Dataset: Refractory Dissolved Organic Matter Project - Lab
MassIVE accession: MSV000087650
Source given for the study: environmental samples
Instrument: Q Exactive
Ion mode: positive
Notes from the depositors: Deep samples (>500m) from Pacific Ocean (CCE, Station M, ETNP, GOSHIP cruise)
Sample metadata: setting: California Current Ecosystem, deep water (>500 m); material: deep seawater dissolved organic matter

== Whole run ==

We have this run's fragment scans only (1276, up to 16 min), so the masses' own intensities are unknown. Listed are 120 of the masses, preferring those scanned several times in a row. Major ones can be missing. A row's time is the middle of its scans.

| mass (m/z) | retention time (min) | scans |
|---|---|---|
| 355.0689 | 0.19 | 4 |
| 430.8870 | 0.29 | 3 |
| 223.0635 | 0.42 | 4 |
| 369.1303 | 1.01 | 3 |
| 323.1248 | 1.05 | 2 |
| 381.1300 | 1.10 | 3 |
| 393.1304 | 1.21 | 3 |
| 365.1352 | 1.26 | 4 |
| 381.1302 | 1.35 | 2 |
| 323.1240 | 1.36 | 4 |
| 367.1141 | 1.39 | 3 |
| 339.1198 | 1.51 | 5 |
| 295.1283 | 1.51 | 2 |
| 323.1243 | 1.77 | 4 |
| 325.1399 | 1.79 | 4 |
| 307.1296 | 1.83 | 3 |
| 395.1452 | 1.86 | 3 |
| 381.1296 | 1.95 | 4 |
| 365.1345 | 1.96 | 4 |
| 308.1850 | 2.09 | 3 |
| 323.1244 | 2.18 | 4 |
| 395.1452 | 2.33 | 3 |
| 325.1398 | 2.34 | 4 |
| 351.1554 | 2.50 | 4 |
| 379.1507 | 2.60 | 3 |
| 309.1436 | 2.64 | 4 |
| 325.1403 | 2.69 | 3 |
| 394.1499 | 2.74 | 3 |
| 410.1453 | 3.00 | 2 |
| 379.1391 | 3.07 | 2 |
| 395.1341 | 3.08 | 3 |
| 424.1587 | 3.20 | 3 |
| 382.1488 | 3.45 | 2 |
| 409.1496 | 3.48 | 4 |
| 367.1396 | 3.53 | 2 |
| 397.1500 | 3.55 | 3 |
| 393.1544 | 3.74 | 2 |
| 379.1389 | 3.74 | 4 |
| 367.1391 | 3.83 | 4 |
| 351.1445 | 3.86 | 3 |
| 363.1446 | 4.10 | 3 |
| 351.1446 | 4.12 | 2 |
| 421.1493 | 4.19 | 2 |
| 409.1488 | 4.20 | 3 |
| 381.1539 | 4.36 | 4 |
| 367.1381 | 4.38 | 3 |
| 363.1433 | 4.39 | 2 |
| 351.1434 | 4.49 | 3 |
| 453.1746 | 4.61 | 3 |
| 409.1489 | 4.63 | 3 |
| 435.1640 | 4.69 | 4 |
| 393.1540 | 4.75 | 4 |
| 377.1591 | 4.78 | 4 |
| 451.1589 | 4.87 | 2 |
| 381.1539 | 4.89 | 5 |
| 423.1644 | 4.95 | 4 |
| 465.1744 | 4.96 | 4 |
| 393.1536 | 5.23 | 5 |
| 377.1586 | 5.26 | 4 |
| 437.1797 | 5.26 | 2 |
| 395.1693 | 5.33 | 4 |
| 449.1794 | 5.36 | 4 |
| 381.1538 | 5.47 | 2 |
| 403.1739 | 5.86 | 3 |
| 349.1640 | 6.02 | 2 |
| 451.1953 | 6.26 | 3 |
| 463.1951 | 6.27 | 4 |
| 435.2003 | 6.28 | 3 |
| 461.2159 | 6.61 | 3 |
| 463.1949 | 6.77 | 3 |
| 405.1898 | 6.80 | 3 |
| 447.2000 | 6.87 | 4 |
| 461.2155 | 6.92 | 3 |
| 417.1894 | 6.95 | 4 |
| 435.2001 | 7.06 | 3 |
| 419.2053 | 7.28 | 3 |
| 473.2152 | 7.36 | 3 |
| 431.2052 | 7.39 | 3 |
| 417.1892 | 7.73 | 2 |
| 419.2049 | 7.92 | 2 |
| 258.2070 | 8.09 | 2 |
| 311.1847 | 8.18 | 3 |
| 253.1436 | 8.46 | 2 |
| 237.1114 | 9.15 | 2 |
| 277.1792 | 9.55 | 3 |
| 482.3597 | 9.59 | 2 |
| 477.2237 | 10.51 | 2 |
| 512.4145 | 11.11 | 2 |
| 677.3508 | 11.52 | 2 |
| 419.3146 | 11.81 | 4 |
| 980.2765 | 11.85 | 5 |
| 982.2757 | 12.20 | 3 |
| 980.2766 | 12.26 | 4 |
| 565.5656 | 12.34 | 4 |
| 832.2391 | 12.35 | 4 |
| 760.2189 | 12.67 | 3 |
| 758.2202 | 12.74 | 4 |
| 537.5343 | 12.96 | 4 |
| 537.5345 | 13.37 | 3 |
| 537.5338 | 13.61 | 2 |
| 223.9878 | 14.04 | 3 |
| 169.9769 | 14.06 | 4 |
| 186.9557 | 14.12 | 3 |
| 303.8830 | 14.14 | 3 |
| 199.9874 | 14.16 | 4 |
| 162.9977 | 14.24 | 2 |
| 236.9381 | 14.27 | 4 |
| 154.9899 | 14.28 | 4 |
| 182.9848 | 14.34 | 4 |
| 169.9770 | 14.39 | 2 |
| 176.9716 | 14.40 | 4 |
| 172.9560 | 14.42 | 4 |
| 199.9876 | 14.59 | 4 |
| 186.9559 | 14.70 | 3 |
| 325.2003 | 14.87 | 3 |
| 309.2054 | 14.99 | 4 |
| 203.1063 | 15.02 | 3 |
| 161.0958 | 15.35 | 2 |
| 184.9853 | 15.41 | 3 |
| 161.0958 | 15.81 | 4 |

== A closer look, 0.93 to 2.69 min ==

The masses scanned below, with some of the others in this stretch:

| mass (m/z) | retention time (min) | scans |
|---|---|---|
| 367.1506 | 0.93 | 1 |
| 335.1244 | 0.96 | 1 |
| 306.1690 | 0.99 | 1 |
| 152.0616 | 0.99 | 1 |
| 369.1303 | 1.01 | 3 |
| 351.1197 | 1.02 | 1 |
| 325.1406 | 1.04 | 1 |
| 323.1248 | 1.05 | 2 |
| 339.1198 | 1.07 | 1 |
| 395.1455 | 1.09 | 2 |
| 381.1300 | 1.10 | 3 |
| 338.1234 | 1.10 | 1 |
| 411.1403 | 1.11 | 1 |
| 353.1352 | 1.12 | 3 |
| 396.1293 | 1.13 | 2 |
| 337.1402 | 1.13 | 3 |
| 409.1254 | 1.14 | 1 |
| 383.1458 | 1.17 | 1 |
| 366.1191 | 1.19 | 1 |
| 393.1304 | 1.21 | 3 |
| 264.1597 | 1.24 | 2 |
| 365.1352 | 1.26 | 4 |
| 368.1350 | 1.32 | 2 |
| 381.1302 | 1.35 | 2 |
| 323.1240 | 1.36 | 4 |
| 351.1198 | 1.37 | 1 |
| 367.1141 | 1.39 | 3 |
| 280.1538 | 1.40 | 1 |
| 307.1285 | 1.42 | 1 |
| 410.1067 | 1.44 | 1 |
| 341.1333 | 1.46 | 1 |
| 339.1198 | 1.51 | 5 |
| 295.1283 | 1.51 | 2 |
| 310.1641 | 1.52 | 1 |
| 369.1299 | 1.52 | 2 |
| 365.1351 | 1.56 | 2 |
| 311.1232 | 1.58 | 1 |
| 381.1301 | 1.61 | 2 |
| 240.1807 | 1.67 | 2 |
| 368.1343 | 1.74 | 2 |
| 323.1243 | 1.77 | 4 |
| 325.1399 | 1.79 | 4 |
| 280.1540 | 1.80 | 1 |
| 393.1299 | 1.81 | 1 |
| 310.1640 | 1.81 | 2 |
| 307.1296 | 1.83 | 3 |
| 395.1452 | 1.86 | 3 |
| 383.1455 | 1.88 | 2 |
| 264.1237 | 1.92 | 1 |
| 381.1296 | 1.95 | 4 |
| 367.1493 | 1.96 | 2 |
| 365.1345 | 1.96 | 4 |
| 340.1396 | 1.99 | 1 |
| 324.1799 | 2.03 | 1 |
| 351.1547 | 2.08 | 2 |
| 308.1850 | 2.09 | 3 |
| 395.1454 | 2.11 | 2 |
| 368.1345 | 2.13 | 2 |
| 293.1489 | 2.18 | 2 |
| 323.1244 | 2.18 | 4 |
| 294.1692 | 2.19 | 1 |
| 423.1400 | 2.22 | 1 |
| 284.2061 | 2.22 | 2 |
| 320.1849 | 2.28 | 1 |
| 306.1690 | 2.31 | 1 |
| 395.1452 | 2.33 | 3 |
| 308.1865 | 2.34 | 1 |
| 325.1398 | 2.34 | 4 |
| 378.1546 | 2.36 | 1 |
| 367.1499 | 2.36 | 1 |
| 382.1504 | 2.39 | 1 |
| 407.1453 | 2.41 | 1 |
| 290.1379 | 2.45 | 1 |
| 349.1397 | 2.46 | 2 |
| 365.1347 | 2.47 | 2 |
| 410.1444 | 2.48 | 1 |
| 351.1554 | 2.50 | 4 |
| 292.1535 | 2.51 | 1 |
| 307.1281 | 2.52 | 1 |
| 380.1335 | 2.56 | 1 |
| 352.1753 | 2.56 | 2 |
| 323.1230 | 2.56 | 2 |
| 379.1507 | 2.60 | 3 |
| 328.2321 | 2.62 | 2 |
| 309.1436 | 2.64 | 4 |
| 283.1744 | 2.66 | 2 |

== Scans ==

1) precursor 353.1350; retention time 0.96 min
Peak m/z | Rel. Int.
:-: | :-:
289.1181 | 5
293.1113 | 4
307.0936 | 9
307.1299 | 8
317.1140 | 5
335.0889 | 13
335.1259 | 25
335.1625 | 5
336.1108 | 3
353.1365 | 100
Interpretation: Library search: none. No formula scored well. Neutral losses: 2 H2O to 317.1140, CH2O2 to 307.1299, C2H6O to 307.0936, CH2O2 + H2O to 289.1181.

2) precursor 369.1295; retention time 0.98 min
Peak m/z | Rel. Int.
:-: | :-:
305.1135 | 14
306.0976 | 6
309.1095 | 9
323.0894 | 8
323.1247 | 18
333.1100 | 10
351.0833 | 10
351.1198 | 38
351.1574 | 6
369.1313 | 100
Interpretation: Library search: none. No formula scored well. Neutral losses: CH2O2 to 323.1247, CH2O2 + H2O to 305.1135.

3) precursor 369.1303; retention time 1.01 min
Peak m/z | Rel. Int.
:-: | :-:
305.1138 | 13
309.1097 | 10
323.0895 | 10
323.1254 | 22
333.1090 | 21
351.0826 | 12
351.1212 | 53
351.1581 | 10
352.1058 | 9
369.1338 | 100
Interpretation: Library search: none. No formula scored well. Neutral losses: 2 H2O to 333.1090, CH2O2 to 323.1254, C2H4O2 to 309.1097, CH2O2 + H2O to 305.1138.

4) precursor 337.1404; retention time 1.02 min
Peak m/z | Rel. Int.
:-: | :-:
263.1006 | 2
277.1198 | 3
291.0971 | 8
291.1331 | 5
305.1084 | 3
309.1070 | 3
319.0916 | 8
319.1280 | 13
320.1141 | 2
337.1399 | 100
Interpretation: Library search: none. No formula scored well. Neutral losses: NH3 to 320.1141, C2H6O to 291.0971, C2H4O2 to 277.1198.

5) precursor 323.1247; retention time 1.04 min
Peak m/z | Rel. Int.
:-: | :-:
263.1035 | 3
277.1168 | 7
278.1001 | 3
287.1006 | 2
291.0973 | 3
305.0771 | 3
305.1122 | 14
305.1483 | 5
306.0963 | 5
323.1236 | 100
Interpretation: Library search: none. No formula scored well. Neutral losses: CH4O to 291.0973, C2H4O2 to 263.1035.

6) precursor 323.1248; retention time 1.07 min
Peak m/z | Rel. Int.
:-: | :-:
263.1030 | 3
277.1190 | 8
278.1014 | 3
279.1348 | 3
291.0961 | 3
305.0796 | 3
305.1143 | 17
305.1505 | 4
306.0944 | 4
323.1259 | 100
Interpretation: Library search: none. Candidate ion formulas, none certain: C13H24O7P+ 0.82. If right, neutral C13H23O7P, [M+H]+. If C13H24O7P+: fragments: 305.1143 C13H22O6P+, 279.1348 C12H24O5P+, 277.1190 C12H22O5P+, 263.1030 C11H20O5P+. Neutral losses: H2O to 305.1143, CO2 to 279.1348, CH2O2 to 277.1190, C2H4O2 to 263.1030.

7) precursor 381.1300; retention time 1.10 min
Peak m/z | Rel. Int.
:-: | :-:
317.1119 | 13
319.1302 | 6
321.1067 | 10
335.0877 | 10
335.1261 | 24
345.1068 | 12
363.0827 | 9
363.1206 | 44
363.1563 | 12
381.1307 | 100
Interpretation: Reads as metal adduct ion. (p = 0.64)

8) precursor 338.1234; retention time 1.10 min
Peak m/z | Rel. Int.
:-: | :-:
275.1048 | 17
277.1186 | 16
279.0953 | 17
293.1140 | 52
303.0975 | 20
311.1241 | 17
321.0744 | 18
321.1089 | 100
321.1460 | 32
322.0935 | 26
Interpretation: Reads as metal adduct ion. (p = 0.65)

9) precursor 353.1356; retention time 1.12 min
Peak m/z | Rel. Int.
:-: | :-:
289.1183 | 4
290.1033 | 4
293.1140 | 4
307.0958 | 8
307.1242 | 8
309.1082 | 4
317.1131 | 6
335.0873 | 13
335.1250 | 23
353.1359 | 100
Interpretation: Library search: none. No formula scored well. Neutral losses: H2O to 335.1250, 2 H2O to 317.1131, C2H4O2 to 293.1140, CH2O2 + H2O to 289.1183.

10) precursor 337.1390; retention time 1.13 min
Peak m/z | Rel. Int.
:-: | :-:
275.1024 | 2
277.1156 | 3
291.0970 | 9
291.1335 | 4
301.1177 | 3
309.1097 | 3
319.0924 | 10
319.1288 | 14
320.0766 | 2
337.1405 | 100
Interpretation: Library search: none. No formula scored well. Neutral losses: H2O to 319.1288, 2 H2O to 301.1177, CH2O2 to 291.1335, C2H6O to 291.0970.

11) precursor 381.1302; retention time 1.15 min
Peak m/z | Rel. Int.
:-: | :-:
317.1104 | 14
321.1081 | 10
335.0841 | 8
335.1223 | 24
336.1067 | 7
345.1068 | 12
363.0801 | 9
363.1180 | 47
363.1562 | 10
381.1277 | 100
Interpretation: Reads as metal adduct ion. (p = 0.64)

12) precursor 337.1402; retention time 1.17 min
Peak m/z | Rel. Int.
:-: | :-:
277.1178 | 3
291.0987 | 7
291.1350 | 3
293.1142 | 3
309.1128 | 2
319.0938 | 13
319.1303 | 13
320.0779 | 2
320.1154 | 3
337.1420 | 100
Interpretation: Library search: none. No formula scored well. Neutral losses: H2O to 319.1303, CH2O2 to 291.1350, C2H6O to 291.0987, C2H4O2 to 277.1178.

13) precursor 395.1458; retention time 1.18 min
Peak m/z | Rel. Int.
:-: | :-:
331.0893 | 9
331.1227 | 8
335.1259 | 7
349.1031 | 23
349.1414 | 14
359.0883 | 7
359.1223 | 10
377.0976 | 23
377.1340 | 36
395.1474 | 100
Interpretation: Reads as metal adduct ion. (p = 0.67)

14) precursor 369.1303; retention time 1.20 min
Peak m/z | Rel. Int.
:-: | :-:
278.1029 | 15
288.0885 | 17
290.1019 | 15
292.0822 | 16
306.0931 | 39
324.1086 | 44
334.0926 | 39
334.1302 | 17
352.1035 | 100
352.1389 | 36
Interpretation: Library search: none. No formula scored well. Neutral losses: NH3 to 352.1035, H2O + NH3 to 334.0926, CH3NO to 324.1086.

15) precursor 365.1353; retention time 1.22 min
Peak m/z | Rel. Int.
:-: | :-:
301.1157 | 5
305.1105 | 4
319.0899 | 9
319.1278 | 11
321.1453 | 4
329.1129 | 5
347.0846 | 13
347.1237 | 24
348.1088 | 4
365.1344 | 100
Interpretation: Ion formula probably C20H22NaO5+. Another ion of the same compound would help confirm this.

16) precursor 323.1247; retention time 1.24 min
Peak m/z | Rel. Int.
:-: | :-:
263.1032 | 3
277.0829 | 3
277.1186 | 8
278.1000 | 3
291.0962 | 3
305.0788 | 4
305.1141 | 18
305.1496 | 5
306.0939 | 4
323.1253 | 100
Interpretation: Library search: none. Candidate ion formulas, none certain: C13H24O7P+ 0.79; C18H20NaO4+ 0.09. If right, neutral C13H23O7P, [M+H]+. If C13H24O7P+: fragment formulas: 305.1141 C13H22O6P+, 277.1186 C12H22O5P+, 277.0829 C11H18O6P+, 263.1032 C11H20O5P+. Neutral losses: H2O to 305.1141, CH2O2 to 277.1186, C2H6O to 277.0829, C2H4O2 to 263.1032.

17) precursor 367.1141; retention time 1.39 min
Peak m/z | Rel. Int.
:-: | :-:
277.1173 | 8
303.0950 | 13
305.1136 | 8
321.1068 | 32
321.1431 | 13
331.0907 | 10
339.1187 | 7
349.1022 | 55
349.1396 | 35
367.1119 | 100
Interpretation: Composition C16H19N2O8+; not identified further. (p = 0.94).
Peak formulas, by exact mass:
- m/z 277.1173 C14H17N2O4+ (loss of C2H2O4)
- m/z 321.1068 C15H17N2O6+ (loss of CH2O2)
- m/z 331.0907 C16H15N2O6+ (loss of 2 H2O)
- m/z 349.1022 C16H17N2O7+ (loss of H2O)
- m/z 367.1119 C16H19N2O8+ precursor

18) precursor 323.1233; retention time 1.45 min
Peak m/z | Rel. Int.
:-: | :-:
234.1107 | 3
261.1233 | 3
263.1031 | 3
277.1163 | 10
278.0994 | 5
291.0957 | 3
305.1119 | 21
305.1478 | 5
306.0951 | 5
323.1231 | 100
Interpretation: Composition C15H19N2O6+; not identified further. (p = 0.99).
Peak formulas, by exact mass:
- m/z 234.1107 C13H16NO3+ (loss of C2H3NO3)
- m/z 277.1163 C14H17N2O4+ (loss of CH2O2)
- m/z 291.0957 C14H15N2O5+ (loss of CH4O)
- m/z 305.1119 C15H17N2O5+ (loss of H2O)
- m/z 306.0951 C15H16NO6+ (loss of NH3)
- m/z 323.1231 C15H19N2O6+ precursor

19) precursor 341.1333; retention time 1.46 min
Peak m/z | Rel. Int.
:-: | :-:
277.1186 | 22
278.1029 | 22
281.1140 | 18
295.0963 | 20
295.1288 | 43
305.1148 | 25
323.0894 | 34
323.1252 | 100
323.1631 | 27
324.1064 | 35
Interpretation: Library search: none. No formula scored well. Neutral losses: NH3 to 324.1064.

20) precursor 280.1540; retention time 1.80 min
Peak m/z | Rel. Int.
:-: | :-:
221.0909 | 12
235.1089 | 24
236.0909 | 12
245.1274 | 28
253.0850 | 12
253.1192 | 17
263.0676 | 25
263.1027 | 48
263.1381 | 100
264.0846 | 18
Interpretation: Reads as metal adduct ion. (p = 0.63)

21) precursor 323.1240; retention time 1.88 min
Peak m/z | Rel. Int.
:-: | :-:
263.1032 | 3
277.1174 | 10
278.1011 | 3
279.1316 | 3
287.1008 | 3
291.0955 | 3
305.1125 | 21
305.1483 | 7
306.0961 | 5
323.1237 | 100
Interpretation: Composition C15H19N2O6+; not identified further. (p = 0.99).
Peak formulas, by exact mass:
- m/z 277.1174 C14H17N2O4+ (loss of CH2O2)
- m/z 278.1011 C14H16NO5+ (loss of CH3NO)
- m/z 287.1008 C15H15N2O4+ (loss of 2 H2O)
- m/z 291.0955 C14H15N2O5+ (loss of CH4O)
- m/z 305.1125 C15H17N2O5+ (loss of H2O)
- m/z 306.0961 C15H16NO6+ (loss of NH3)
- m/z 323.1237 C15H19N2O6+ precursor

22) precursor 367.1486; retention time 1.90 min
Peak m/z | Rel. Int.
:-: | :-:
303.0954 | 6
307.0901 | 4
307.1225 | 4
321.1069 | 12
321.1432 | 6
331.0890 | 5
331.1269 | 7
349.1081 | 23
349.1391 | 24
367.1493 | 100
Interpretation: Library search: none. No formula scored well. Neutral losses: 2 H2O to 331.1269, CH2O2 to 321.1432, C2H6O to 321.1069.

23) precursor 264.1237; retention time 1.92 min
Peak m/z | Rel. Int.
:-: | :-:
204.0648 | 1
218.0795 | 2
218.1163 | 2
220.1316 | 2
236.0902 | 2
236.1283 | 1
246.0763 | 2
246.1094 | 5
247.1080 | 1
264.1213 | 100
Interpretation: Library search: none. No formula scored well. Neutral losses: CO to 236.1283.

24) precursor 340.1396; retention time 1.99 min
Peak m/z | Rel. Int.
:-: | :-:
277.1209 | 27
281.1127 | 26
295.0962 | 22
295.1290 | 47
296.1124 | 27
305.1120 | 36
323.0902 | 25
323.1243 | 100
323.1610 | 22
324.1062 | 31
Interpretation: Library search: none. No formula scored well.

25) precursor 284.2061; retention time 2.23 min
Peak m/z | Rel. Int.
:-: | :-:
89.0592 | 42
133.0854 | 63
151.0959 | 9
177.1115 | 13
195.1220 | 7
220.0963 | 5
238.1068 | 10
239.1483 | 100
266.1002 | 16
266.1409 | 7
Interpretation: Likely formula C12H26O6 ([M+NH4]+, ion C12H30NO6+). (p = 0.92).
Peak formulas, by exact mass:
- m/z 89.0592 C4H9O2+
- m/z 133.0854 C6H13O3+
- m/z 151.0959 C6H15O4+
- m/z 195.1220 C8H19O5+ (loss of C4H11NO)
- m/z 239.1483 C10H23O6+ (loss of C2H7N)
Candidates for C12H26O6 [M+NH4]+, with the chance of each:
- 41% 3,6,9,12,15-Pentaoxaheptadecan-1-ol, CCOCCOCCOCCOCCOCCO
- 59% not listed

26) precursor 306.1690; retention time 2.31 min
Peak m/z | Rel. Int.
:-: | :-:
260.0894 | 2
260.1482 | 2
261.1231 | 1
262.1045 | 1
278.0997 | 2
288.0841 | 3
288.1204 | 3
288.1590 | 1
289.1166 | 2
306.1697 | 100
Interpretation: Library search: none. No formula scored well. Neutral losses: H2O to 288.1590.

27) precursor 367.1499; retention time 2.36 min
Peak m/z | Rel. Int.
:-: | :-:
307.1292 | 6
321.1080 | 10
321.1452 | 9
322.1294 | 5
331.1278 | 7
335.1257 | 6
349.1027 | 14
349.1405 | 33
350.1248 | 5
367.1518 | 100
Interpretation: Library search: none. No formula scored well. Neutral losses: 2 H2O to 331.1278, CH2O2 to 321.1452, C2H6O to 321.1080, C2H4O2 to 307.1292.

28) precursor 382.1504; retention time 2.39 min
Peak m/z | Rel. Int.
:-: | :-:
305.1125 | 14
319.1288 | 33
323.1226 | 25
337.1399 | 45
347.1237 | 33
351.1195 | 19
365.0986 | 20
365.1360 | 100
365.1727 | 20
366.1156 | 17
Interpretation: Reads as metal adduct ion. (p = 0.73)

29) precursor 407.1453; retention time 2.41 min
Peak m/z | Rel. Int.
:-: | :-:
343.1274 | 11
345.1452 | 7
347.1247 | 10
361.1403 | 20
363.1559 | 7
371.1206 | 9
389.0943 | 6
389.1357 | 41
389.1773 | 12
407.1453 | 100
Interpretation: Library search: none. No formula scored well. Neutral losses: CO2 to 363.1559, CH2O2 to 361.1403, C2H4O2 to 347.1247.

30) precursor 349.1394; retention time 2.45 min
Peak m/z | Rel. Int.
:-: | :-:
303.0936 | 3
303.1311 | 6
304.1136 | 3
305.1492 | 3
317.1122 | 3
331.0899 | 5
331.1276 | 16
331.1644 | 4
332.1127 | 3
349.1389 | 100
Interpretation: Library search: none. No formula scored well. Neutral losses: NH3 to 332.1127, H2O to 331.1276, CH4O to 317.1122, CO2 to 305.1492.

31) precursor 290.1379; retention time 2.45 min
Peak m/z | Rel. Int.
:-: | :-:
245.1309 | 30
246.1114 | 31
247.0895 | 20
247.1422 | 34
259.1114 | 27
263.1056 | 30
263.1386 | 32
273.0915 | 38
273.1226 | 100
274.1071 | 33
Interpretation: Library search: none. No formula scored well.

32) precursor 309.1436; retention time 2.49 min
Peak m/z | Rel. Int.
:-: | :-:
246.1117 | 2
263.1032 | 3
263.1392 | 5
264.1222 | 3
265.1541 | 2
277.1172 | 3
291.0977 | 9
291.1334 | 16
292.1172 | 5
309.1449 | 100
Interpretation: Composition C15H21N2O5+; not identified further. (p = 1.00).
Peak formulas, by exact mass:
- m/z 246.1117 C14H16NO3+ (loss of CH5NO2)
- m/z 264.1222 C14H18NO4+ (loss of CH3NO)
- m/z 265.1541 C14H21N2O3+ (loss of CO2)
- m/z 277.1172 C14H17N2O4+ (loss of CH4O)
- m/z 291.1334 C15H19N2O4+ (loss of H2O)
- m/z 292.1172 C15H18NO5+ (loss of NH3)
- m/z 309.1449 C15H21N2O5+ precursor

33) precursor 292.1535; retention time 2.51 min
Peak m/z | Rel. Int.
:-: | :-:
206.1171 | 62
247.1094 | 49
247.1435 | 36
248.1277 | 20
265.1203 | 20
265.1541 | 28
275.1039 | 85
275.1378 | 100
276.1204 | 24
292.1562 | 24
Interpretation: Composition C16H22NO4+; not identified further. A better scan would help confirm this. Some main peaks are unassigned, so the spectrum may be mixed.

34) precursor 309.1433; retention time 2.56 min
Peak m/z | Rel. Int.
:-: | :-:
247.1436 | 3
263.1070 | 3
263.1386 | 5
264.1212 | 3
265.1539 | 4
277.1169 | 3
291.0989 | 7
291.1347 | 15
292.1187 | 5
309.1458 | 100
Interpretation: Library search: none. No formula scored well. Neutral losses: CH4O to 277.1169, CO2 to 265.1539, CH3NO to 264.1212, CH2O2 to 263.1386.

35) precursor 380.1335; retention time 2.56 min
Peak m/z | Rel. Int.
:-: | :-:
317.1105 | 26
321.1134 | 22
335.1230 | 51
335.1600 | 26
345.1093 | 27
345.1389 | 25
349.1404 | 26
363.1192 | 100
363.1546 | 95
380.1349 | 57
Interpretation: Reads as metal adduct ion. (p = 0.60)

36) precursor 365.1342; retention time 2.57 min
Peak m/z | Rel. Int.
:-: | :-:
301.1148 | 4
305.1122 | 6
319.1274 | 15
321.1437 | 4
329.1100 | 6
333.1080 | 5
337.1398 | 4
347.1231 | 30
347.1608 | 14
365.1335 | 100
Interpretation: Ion formula probably C20H22NaO5+. A better scan would help confirm this.

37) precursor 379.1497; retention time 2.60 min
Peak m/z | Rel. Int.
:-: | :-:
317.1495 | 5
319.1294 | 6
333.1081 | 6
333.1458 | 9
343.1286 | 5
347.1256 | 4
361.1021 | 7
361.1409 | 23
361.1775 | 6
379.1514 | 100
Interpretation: Ion formula probably C21H24NaO5+. A better scan would help confirm this.

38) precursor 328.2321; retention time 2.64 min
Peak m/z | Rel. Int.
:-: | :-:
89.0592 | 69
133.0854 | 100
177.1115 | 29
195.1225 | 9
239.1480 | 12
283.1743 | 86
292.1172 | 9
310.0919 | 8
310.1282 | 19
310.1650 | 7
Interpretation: Likely formula C14H30O7 ([M+NH4]+, ion C14H34NO7+). (p = 0.95).
Peak formulas, by exact mass:
- m/z 89.0592 C4H9O2+
- m/z 133.0854 C6H13O3+
- m/z 177.1115 C8H17O4+
- m/z 195.1225 C8H19O5+
- m/z 239.1480 C10H23O6+ (loss of C4H11NO)
- m/z 283.1743 C12H27O7+ (loss of C2H7N)

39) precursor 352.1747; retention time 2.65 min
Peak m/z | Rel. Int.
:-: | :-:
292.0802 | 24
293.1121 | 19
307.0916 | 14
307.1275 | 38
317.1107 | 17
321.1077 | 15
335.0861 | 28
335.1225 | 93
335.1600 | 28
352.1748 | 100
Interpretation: Reads as metal adduct ion. A better scan would help confirm this. (p = 0.80)

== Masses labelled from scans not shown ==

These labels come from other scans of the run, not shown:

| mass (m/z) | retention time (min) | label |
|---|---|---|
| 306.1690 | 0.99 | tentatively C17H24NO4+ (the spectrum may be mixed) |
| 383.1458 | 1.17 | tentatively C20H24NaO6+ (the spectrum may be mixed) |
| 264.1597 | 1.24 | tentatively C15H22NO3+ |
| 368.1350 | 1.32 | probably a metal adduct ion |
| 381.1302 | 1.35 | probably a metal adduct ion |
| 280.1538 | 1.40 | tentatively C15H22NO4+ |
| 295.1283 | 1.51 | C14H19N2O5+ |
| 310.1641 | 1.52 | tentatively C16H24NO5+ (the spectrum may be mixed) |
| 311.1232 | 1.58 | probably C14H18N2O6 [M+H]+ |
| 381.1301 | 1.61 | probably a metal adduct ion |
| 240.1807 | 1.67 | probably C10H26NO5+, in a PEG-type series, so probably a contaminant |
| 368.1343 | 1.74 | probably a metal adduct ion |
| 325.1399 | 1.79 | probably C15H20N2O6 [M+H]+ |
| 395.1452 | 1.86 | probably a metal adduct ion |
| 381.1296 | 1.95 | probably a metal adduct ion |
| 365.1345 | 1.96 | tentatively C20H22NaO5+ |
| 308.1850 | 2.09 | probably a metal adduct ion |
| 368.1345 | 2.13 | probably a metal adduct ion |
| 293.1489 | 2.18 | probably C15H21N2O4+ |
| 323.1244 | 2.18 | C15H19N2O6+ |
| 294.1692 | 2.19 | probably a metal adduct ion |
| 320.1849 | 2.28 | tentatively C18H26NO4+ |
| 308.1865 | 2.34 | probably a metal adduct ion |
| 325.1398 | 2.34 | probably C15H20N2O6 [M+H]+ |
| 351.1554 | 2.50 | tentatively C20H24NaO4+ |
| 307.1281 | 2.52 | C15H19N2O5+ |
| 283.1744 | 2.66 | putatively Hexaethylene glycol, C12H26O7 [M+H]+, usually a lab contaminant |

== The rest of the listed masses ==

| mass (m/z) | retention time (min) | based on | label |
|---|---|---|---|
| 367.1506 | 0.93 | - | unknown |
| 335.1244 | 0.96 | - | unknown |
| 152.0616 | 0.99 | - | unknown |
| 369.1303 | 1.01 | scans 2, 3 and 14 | unknown |
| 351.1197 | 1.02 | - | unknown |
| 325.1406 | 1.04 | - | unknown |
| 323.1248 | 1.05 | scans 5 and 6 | unknown |
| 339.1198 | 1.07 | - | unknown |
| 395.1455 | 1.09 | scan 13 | probably a metal adduct ion |
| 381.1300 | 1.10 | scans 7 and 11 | probably a metal adduct ion |
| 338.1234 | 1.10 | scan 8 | probably a metal adduct ion |
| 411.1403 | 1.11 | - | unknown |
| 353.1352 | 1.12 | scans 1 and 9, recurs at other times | unknown (perhaps background, or a peak's tail) |
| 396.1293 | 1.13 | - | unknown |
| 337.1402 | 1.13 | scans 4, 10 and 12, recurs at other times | unknown (perhaps background, or a peak's tail) |
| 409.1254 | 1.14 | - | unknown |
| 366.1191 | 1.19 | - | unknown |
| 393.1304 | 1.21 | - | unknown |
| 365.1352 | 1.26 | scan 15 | tentatively C20H22NaO5+ |
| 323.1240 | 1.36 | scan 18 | C15H19N2O6+ |
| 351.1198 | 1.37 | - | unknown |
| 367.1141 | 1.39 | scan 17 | C16H19N2O8+ |
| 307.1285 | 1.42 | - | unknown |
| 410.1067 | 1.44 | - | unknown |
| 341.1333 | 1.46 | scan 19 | unknown |
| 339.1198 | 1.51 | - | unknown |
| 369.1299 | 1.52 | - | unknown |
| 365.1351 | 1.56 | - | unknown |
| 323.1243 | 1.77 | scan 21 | C15H19N2O6+ |
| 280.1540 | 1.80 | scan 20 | probably a metal adduct ion |
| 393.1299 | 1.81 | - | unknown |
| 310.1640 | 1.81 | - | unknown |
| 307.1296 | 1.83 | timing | probably [M+H-H2O]+ of the molecule that gives 325.1399 (C15H20N2O6) |
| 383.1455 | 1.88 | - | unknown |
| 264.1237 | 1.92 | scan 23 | unknown |
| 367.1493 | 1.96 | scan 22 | unknown |
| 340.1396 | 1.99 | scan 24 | unknown |
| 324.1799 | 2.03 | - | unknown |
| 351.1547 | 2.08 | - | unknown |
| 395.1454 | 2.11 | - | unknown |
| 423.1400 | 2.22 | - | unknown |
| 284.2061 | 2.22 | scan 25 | probably C12H26O6 [M+NH4]+, in a PEG-type series, so probably a contaminant |
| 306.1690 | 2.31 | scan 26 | unknown |
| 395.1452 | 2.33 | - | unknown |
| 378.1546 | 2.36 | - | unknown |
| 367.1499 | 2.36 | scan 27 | unknown |
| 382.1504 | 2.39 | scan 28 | probably a metal adduct ion |
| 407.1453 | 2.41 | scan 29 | unknown |
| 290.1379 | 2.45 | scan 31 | unknown |
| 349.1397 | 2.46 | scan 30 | unknown |
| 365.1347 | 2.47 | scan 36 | tentatively C20H22NaO5+ |
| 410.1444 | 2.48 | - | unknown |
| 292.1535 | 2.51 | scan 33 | probably C16H22NO4+ (the spectrum may be mixed) |
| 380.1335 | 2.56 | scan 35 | probably a metal adduct ion |
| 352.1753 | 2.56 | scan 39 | probably a metal adduct ion |
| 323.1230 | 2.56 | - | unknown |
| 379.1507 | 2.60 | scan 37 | tentatively C21H24NaO5+ |
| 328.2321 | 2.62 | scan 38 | probably C14H30O7 [M+NH4]+, in a PEG-type series, so probably a contaminant |
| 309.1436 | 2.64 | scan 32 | C15H21N2O5+ |

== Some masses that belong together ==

- At 1.79 min, 2 masses probably come from one molecule, C15H20N2O6: 325.1399 [M+H]+ and 307.1296 [M+H-H2O]+.